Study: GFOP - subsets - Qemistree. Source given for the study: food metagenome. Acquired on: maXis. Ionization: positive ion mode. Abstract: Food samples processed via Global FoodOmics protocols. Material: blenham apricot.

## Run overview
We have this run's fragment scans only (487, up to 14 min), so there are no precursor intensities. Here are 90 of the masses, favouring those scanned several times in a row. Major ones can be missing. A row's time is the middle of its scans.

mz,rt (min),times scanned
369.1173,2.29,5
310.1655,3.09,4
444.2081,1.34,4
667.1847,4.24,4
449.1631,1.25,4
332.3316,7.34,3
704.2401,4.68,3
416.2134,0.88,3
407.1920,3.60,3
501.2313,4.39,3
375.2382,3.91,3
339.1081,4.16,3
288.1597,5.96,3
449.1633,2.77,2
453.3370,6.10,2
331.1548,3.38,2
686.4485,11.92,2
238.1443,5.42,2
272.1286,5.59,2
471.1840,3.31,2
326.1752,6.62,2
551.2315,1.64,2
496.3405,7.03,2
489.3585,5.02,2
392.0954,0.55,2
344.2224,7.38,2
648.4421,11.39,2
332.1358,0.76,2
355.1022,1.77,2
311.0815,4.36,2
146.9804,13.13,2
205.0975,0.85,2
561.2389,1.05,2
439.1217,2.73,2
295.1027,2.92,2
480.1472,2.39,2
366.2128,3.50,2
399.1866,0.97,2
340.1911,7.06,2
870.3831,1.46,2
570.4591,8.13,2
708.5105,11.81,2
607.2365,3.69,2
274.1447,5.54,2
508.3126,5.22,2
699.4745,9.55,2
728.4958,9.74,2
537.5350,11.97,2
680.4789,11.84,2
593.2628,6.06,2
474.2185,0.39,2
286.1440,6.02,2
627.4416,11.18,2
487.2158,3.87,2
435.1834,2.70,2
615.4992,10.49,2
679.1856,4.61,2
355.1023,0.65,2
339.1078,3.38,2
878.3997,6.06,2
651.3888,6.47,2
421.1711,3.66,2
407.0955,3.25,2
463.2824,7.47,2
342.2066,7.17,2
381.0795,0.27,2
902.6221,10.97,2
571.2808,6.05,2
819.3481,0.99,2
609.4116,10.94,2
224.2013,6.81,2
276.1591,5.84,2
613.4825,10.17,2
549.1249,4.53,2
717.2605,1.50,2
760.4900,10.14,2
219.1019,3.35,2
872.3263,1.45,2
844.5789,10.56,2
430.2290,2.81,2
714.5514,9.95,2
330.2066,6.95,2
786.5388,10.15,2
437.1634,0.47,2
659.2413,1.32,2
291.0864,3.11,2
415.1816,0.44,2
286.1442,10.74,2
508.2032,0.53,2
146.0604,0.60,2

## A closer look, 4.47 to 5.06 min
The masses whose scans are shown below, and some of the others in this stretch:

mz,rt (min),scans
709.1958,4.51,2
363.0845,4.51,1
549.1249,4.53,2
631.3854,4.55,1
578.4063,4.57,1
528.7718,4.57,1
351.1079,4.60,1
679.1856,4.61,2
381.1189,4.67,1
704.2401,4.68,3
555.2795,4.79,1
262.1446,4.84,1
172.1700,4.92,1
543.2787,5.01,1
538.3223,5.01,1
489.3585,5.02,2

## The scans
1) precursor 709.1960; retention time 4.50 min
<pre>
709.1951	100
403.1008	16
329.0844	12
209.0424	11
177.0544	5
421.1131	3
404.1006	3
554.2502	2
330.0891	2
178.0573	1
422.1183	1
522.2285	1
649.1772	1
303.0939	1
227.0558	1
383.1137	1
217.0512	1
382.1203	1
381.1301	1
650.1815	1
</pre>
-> C30H38NaO18+; most likely C30H38O18 as [M+Na]+. No structure assigned. Class: Carboxylic acids and derivatives.
Peak assignments: 177.0544 C10H9O3+; 209.0424 C8H10NaO5+; 303.0939 C9H19O11+; 329.0844 C12H18NaO9+; 403.1008 C18H20NaO9+; 649.1772 C28H34NaO16+ (C2H4O2 lost); 709.1951 precursor
Possible structures for C30H38O18 [M+Na]+ (probability): COc1cc(C=CC(=O)OCC2OC(COC(C)=O)(OC3OC(COC(C)=O)C(OC(C)=O)C(OC(C)=O)C3O)C(O)C2O)ccc1O (in silico) 11%; COc1cc(C=CC(=O)OC2C(O)C(CO)OC2(COC(C)=O)OC2OC(COC(C)=O)C(O)C(OC(C)=O)C2OC(C)=O)ccc1O 8%; COc1cc(C=CC(=O)OCC2OC(COC(C)=O)(OC3OC(COC(C)=O)C(OC(C)=O)C(O)C3OC(C)=O)C(O)C2O)ccc1O 8%; other 73%

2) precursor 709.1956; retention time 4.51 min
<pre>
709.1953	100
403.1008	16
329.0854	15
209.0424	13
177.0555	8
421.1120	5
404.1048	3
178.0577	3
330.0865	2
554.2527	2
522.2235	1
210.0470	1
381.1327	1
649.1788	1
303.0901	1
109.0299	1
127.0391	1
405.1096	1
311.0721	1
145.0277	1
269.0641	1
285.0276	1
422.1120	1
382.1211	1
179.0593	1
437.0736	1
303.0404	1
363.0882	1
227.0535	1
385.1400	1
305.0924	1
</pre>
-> C30H38NaO18+; most likely C30H38O18 as [M+Na]+. No structure assigned. Class: Carboxylic acids and derivatives.
Peak assignments: 127.0391 C6H7O3+; 177.0555 C10H9O3+; 209.0424 C8H10NaO5+; 269.0641 C10H14NaO7+; 311.0721 C21H11O3+; 329.0854 C12H18NaO9+; 381.1327 C20H22NaO6+; 403.1008 C18H20NaO9+; 421.1120 C18H22NaO10+; 649.1788 C30H33O16+; 709.1953 precursor
Possible structures for C30H38O18 [M+Na]+ (probability): COc1cc(C=CC(=O)OCC2OC(COC(C)=O)(OC3OC(COC(C)=O)C(OC(C)=O)C(OC(C)=O)C3O)C(O)C2O)ccc1O (in silico) 11%; COc1cc(C=CC(=O)OC2C(O)C(CO)OC2(COC(C)=O)OC2OC(COC(C)=O)C(O)C(OC(C)=O)C2OC(C)=O)ccc1O 8%; COc1cc(C=CC(=O)OCC2OC(COC(C)=O)(OC3OC(COC(C)=O)C(OC(C)=O)C(O)C3OC(C)=O)C(O)C2O)ccc1O 8%; other 73%

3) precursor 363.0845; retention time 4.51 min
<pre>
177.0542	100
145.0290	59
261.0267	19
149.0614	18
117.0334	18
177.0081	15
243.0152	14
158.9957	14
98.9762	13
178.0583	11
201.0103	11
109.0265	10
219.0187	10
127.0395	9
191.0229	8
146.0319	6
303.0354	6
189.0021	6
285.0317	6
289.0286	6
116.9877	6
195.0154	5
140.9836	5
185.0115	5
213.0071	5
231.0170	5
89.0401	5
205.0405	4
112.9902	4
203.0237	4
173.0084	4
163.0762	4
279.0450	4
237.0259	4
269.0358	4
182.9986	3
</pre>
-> Small ions: 127.0395 C6H7O3+, 117.0334 C8H5O+. Formula: undetermined. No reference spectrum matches.

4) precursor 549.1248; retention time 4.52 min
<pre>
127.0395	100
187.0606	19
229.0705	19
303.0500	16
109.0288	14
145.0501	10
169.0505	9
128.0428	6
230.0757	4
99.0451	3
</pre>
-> C25H25O14+; most likely C25H24O14 as [M+H]+. No structure assigned. Class: Flavonoids.
Peak assignments: 109.0288 C6H5O2+; 127.0395 C6H7O3+; 145.0501 C6H9O4+; 169.0505 C8H9O4+; 187.0606 C8H11O5+; 229.0705 C10H13O6+; 303.0500 C15H11O7+
Possible structures for C25H24O14 [M+H]+ (probability): Quercetin 3-(3'',6''-diacetylgalactoside), CC(=O)OCC1OC(Oc2c(-c3ccc(O)c(O)c3)oc3cc(O)cc(O)c3c2=O)C(O)C(OC(C)=O)C1O 8%; CC(=O)OC1C(Oc2c(-c3ccc(O)c(O)c3)oc3cc(O)cc(O)c3c2=O)OC(CO)C(O)C1OC(C)=O (in silico) 5%; other 87%

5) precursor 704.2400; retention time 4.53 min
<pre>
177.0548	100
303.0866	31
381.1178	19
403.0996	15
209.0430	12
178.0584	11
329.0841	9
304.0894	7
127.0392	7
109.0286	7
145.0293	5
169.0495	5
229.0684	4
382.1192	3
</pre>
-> C30H42NO18+; most likely C30H38O18 as [M+NH4]+. No structure assigned.
Peak assignments: 109.0286 C6H5O2+; 127.0392 C6H7O3+; 145.0293 C9H5O2+; 169.0495 C8H9O4+; 177.0548 C10H9O3+; 303.0866 C16H15O6+
Possible structures for C30H38O18 [M+NH4]+ (probability): COc1cc(C=CC(=O)OCC2OC(COC(C)=O)(OC3OC(COC(C)=O)C(OC(C)=O)C(O)C3OC(C)=O)C(O)C2O)ccc1O 7%; COc1cc(C=CC(=O)OC2C(O)C(CO)OC2(COC(C)=O)OC2OC(COC(C)=O)C(O)C(OC(C)=O)C2OC(C)=O)ccc1O 4%; COc1cc(C=CC(=O)OC2C(O)C(COC(C)=O)OC2(CO)OC2OC(COC(C)=O)C(OC(C)=O)C(OC(C)=O)C2O)ccc1O (in silico) 3%; COc1cc(C=CC(=O)OC2C(O)C(COC(C)=O)OC2(COC(C)=O)OC2OC(COC(C)=O)C(O)C(O)C2OC(C)=O)ccc1O (in silico) 3%; other 83%

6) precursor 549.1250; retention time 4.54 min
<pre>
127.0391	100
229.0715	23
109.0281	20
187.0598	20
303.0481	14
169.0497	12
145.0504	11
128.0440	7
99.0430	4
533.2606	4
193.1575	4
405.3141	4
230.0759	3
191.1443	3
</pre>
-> C25H25O14+; most likely C25H24O14 as [M+H]+. No structure assigned. Class: Flavonoids.
Peak assignments: 109.0281 C6H5O2+; 127.0391 C6H7O3+; 145.0504 C6H9O4+; 169.0497 C8H9O4+; 187.0598 C8H11O5+; 229.0715 C10H13O6+
Possible structures for C25H24O14 [M+H]+ (probability): Quercetin 3-(3'',6''-diacetylgalactoside), CC(=O)OCC1OC(Oc2c(-c3ccc(O)c(O)c3)oc3cc(O)cc(O)c3c2=O)C(O)C(OC(C)=O)C1O 8%; CC(=O)OC1C(Oc2c(-c3ccc(O)c(O)c3)oc3cc(O)cc(O)c3c2=O)OC(CO)C(O)C1OC(C)=O (in silico) 5%; other 87%

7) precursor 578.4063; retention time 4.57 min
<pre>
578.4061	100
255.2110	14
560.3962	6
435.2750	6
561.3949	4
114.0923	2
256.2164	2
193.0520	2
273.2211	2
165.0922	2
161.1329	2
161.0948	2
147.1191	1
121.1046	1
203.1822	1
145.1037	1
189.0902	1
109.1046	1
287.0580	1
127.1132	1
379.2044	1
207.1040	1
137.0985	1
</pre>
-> Tentatively CC1CCC2(NC1)OC1CC3C4CCC5CC(OC6OC(CO)C(O)C(O)C6O)CCC5(C)C4CCC3(C)C1C2C or a related isomer (C33H55NO7, [M+H]+). Class: Steroids and steroid derivatives.
Peak assignments: 114.0923 C6H12NO+; 161.1329 C12H17+; 165.0922 C10H13O2+; 193.0520 C13H7NO+•; 255.2110 C19H27+; 435.2750 C25H39O6+; 560.3962 C33H54NO6+ (H2O lost); 578.4061 precursor

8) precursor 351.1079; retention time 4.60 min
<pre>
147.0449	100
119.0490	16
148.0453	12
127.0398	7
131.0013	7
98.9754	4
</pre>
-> Composition C17H19O8+; not identified further. Class: Cinnamic acids and derivatives.
Peak assignments: 119.0490 C8H7O+; 127.0398 C6H7O3+; 147.0449 C9H7O2+

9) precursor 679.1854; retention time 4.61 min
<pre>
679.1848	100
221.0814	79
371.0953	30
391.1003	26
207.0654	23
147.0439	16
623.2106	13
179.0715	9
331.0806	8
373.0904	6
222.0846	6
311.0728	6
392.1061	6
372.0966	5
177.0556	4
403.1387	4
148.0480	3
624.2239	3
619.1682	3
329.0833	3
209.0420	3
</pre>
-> Tentatively CC(=O)OCC1OC(OC2(COC(C)=O)OC(CO)C(O)C2OC(=O)C=Cc2ccc(O)cc2)C(O)C(OC(C)=O)C1OC(C)=O or a related isomer (C29H36O17, [M+Na]+). Class: Carboxylic acids and derivatives.
Peak assignments: 147.0439 C9H7O2+; 177.0556 C10H9O3+; 179.0715 C10H11O3+; 207.0654 C11H11O4+; 221.0814 C12H13O4+; 331.0806 C15H16NaO7+; 371.0953 C14H20NaO10+; 373.0904 C17H18NaO8+; 391.1003 C17H20NaO9+; 403.1387 C19H24NaO8+; 619.1682 C29H31O15+; 679.1848 precursor

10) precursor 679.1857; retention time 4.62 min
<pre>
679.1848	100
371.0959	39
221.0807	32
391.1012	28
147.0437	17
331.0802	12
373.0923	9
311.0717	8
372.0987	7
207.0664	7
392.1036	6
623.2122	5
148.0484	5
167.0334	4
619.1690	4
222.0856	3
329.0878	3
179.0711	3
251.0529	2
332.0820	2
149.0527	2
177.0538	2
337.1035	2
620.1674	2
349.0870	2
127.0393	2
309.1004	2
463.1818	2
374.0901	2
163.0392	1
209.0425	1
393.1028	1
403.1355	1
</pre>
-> Tentatively CC(=O)OCC1OC(OC2(COC(C)=O)OC(CO)C(O)C2OC(=O)C=Cc2ccc(O)cc2)C(O)C(OC(C)=O)C1OC(C)=O or a related isomer (C29H36O17, [M+Na]+). Class: Carboxylic acids and derivatives.
Peak assignments: 127.0393 C6H7O3+; 147.0437 C9H7O2+; 177.0538 C8H10NaO3+; 179.0711 C10H11O3+; 207.0664 C11H11O4+; 221.0807 C12H13O4+; 251.0529 C10H12NaO6+; 311.0717 C21H11O3+; 329.0878 C14H17O9+; 331.0802 C15H16NaO7+; 349.0870 C24H13O3+; 371.0959 C14H20NaO10+; 373.0923 C19H17O8+; 391.1012 C17H20NaO9+; 463.1818 C20H31O12+; 619.1690 C29H31O15+; 679.1848 precursor

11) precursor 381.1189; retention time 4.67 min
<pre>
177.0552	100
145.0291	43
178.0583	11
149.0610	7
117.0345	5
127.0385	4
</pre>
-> Composition C18H21O9+; not identified further. Class: Cinnamic acids and derivatives.
Peak assignments: 117.0345 C8H5O+; 127.0385 C6H7O3+; 145.0291 C9H5O2+; 149.0610 C9H9O2+; 177.0552 C10H9O3+

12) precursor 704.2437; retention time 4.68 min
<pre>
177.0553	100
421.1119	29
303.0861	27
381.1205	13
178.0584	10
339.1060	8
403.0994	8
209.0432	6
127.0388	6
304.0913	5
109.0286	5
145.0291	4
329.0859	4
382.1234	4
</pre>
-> C30H42NO18+; most likely C30H38O18 as [M+NH4]+. No structure assigned. Class: Carboxylic acids and derivatives.
Peak assignments: 109.0286 C6H5O2+; 127.0388 C6H7O3+; 145.0291 C9H5O2+; 177.0553 C10H9O3+; 381.1205 C18H21O9+
Possible structures for C30H38O18 [M+NH4]+ (probability): COc1cc(C=CC(=O)OCC2OC(COC(C)=O)(OC3OC(COC(C)=O)C(OC(C)=O)C(O)C3OC(C)=O)C(O)C2O)ccc1O 7%; COc1cc(C=CC(=O)OC2C(O)C(CO)OC2(COC(C)=O)OC2OC(COC(C)=O)C(O)C(OC(C)=O)C2OC(C)=O)ccc1O 4%; COc1cc(C=CC(=O)OC2C(O)C(COC(C)=O)OC2(CO)OC2OC(COC(C)=O)C(OC(C)=O)C(OC(C)=O)C2O)ccc1O (in silico) 3%; COc1cc(C=CC(=O)OC2C(O)C(COC(C)=O)OC2(COC(C)=O)OC2OC(COC(C)=O)C(O)C(O)C2OC(C)=O)ccc1O (in silico) 3%; other 83%

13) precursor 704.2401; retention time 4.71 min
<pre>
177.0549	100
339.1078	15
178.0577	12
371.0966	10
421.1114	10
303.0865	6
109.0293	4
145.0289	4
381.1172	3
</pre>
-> C30H42NO18+; most likely C30H38O18 as [M+NH4]+. No structure assigned.
Peak assignments: 109.0293 C6H5O2+; 177.0549 C10H9O3+; 303.0865 C16H15O6+; 339.1078 C16H19O8+
Possible structures for C30H38O18 [M+NH4]+ (probability): COc1cc(C=CC(=O)OCC2OC(COC(C)=O)(OC3OC(COC(C)=O)C(OC(C)=O)C(O)C3OC(C)=O)C(O)C2O)ccc1O 7%; COc1cc(C=CC(=O)OC2C(O)C(CO)OC2(COC(C)=O)OC2OC(COC(C)=O)C(O)C(OC(C)=O)C2OC(C)=O)ccc1O 4%; COc1cc(C=CC(=O)OC2C(O)C(COC(C)=O)OC2(CO)OC2OC(COC(C)=O)C(OC(C)=O)C(OC(C)=O)C2O)ccc1O (in silico) 3%; COc1cc(C=CC(=O)OC2C(O)C(COC(C)=O)OC2(COC(C)=O)OC2OC(COC(C)=O)C(O)C(O)C2OC(C)=O)ccc1O (in silico) 3%; other 83%

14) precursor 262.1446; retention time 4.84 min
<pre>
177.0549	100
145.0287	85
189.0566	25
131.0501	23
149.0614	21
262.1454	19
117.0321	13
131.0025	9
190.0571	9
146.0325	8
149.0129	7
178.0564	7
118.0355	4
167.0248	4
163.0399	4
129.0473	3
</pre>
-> Formula candidates: C15H20NO3+ 0.74. If C15H20NO3+: assigned ions: 177.0549 C10H9O3+, 145.0287 C9H5O2+, 131.0501 C9H7O+. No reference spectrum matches.

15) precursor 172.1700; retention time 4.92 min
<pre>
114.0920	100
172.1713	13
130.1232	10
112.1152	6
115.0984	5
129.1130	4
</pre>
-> C10H22NO+; most likely C10H21NO as [M+H]+. No structure assigned.
Peak assignments: 114.0920 C6H12NO+ (C4H10 lost); 130.1232 C7H16NO+ (C3H6 lost); 172.1713 precursor
Possible structures for C10H21NO [M+H]+ (probability): WS-23, CNC(=O)C(C)(C(C)C)C(C)C 44%; other 56%

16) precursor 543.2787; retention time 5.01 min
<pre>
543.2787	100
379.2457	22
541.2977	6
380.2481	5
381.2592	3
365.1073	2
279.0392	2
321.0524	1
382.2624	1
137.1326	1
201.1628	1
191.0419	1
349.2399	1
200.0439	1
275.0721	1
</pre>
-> C25H44NaO11+; most likely C25H44O11 as [M+Na]+. No structure assigned. This ion alone may not settle the call.
Peak assignments: 137.1326 C10H17+; 365.1073 C12H22NaO11+; 379.2457 C20H36NaO5+; 543.2787 precursor

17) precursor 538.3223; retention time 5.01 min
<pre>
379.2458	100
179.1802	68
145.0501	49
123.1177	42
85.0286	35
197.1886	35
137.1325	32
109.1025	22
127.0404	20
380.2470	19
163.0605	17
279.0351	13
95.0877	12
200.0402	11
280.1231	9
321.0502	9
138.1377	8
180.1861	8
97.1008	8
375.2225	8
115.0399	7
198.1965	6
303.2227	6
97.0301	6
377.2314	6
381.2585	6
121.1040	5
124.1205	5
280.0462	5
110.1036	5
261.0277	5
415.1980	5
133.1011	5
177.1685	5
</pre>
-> Comes out with scan 16, and together they fit one molecule, C25H44O11, as [M+Na]+ there and [M+NH4]+ here. That would make the ion C25H48NO11+.
Peak assignments: 85.0286 C4H5O2+; 97.1008 C7H13+; 109.1025 C8H13+; 115.0399 C5H7O3+; 123.1177 C9H15+; 127.0404 C6H7O3+; 133.1011 C10H13+; 137.1325 C10H17+; 145.0501 C6H9O4+; 163.0605 C6H11O5+; 179.1802 C13H23+; 200.0402 C4H10NO8+; 279.0351 C9H11O10+

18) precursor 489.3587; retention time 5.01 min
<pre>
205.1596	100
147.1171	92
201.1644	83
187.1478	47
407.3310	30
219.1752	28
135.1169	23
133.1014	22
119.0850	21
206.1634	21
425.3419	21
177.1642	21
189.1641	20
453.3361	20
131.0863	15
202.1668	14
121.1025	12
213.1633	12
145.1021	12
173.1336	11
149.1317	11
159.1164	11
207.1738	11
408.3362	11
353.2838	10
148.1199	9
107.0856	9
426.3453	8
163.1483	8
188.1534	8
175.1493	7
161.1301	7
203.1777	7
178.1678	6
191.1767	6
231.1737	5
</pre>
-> C30H48O5, seen as [M+H]+. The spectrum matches euscaphic acid, CC1CCC2(C(=O)O)CCC3(C)C(=CCC4C5(C)CC(O)C(O)C(C)(C)C5CCC43C)C2C1(C)O (MSI level 2). Alternative with the same formula: arjunic acid (CC1(C)CCC2(C(=O)O)CCC3(C)C(=CCC4C5(C)CC(O)C(O)C(C)(C)C5CCC43C)C2C1O).
Peak assignments: 107.0856 C8H11+; 119.0850 C9H11+; 121.1025 C9H13+; 131.0863 C10H11+; 133.1014 C10H13+; 135.1169 C10H15+; 145.1021 C11H13+; 147.1171 C11H15+; 159.1164 C12H15+; 173.1336 C13H17+; 175.1493 C13H19+; 177.1642 C13H21+; 187.1478 C14H19+; 189.1641 C14H21+; 201.1644 C15H21+; 205.1596 C14H21O+; 219.1752 C15H23O+; 407.3310 C29H43O+; 425.3419 C29H45O2+ (CH2O2 + H2O lost)

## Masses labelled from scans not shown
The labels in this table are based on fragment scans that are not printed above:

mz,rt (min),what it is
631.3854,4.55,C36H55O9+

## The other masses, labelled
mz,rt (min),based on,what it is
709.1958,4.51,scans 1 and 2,probably C30H38O18 [M+Na]+
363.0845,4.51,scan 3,no label
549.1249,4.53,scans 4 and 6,probably C25H24O14 [M+H]+
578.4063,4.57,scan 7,"tentatively CC1CCC2(NC1)OC1CC3C4CCC5CC(OC6OC(CO)C(O)C(O)C6O)CCC5(C)C4CCC3(C)C1C2C or an isomer, C33H55NO7 [M+H]+"
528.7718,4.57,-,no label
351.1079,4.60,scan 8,C17H19O8+
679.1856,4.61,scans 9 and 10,"tentatively CC(=O)OCC1OC(OC2(COC(C)=O)OC(CO)C(O)C2OC(=O)C=Cc2ccc(O)cc2)C(O)C(OC(C)=O)C1OC(C)=O or an isomer, C29H36O17 [M+Na]+"
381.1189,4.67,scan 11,C18H21O9+
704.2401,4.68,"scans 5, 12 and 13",probably C30H38O18 [M+NH4]+
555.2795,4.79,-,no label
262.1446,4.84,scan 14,no label
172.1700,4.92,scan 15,probably C10H21NO [M+H]+
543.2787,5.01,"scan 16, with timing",probably [M+Na]+ of the molecule that gives 538.3223 (C25H44O11)
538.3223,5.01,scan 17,probably C25H44O11 [M+NH4]+
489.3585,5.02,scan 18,"putatively euscaphic acid or an isomer, C30H48O5 [M+H]+"

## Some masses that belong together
- At 5.01 min, 2 masses probably come from one molecule, C25H44O11: 538.3223 [M+NH4]+ and 543.2787 [M+Na]+.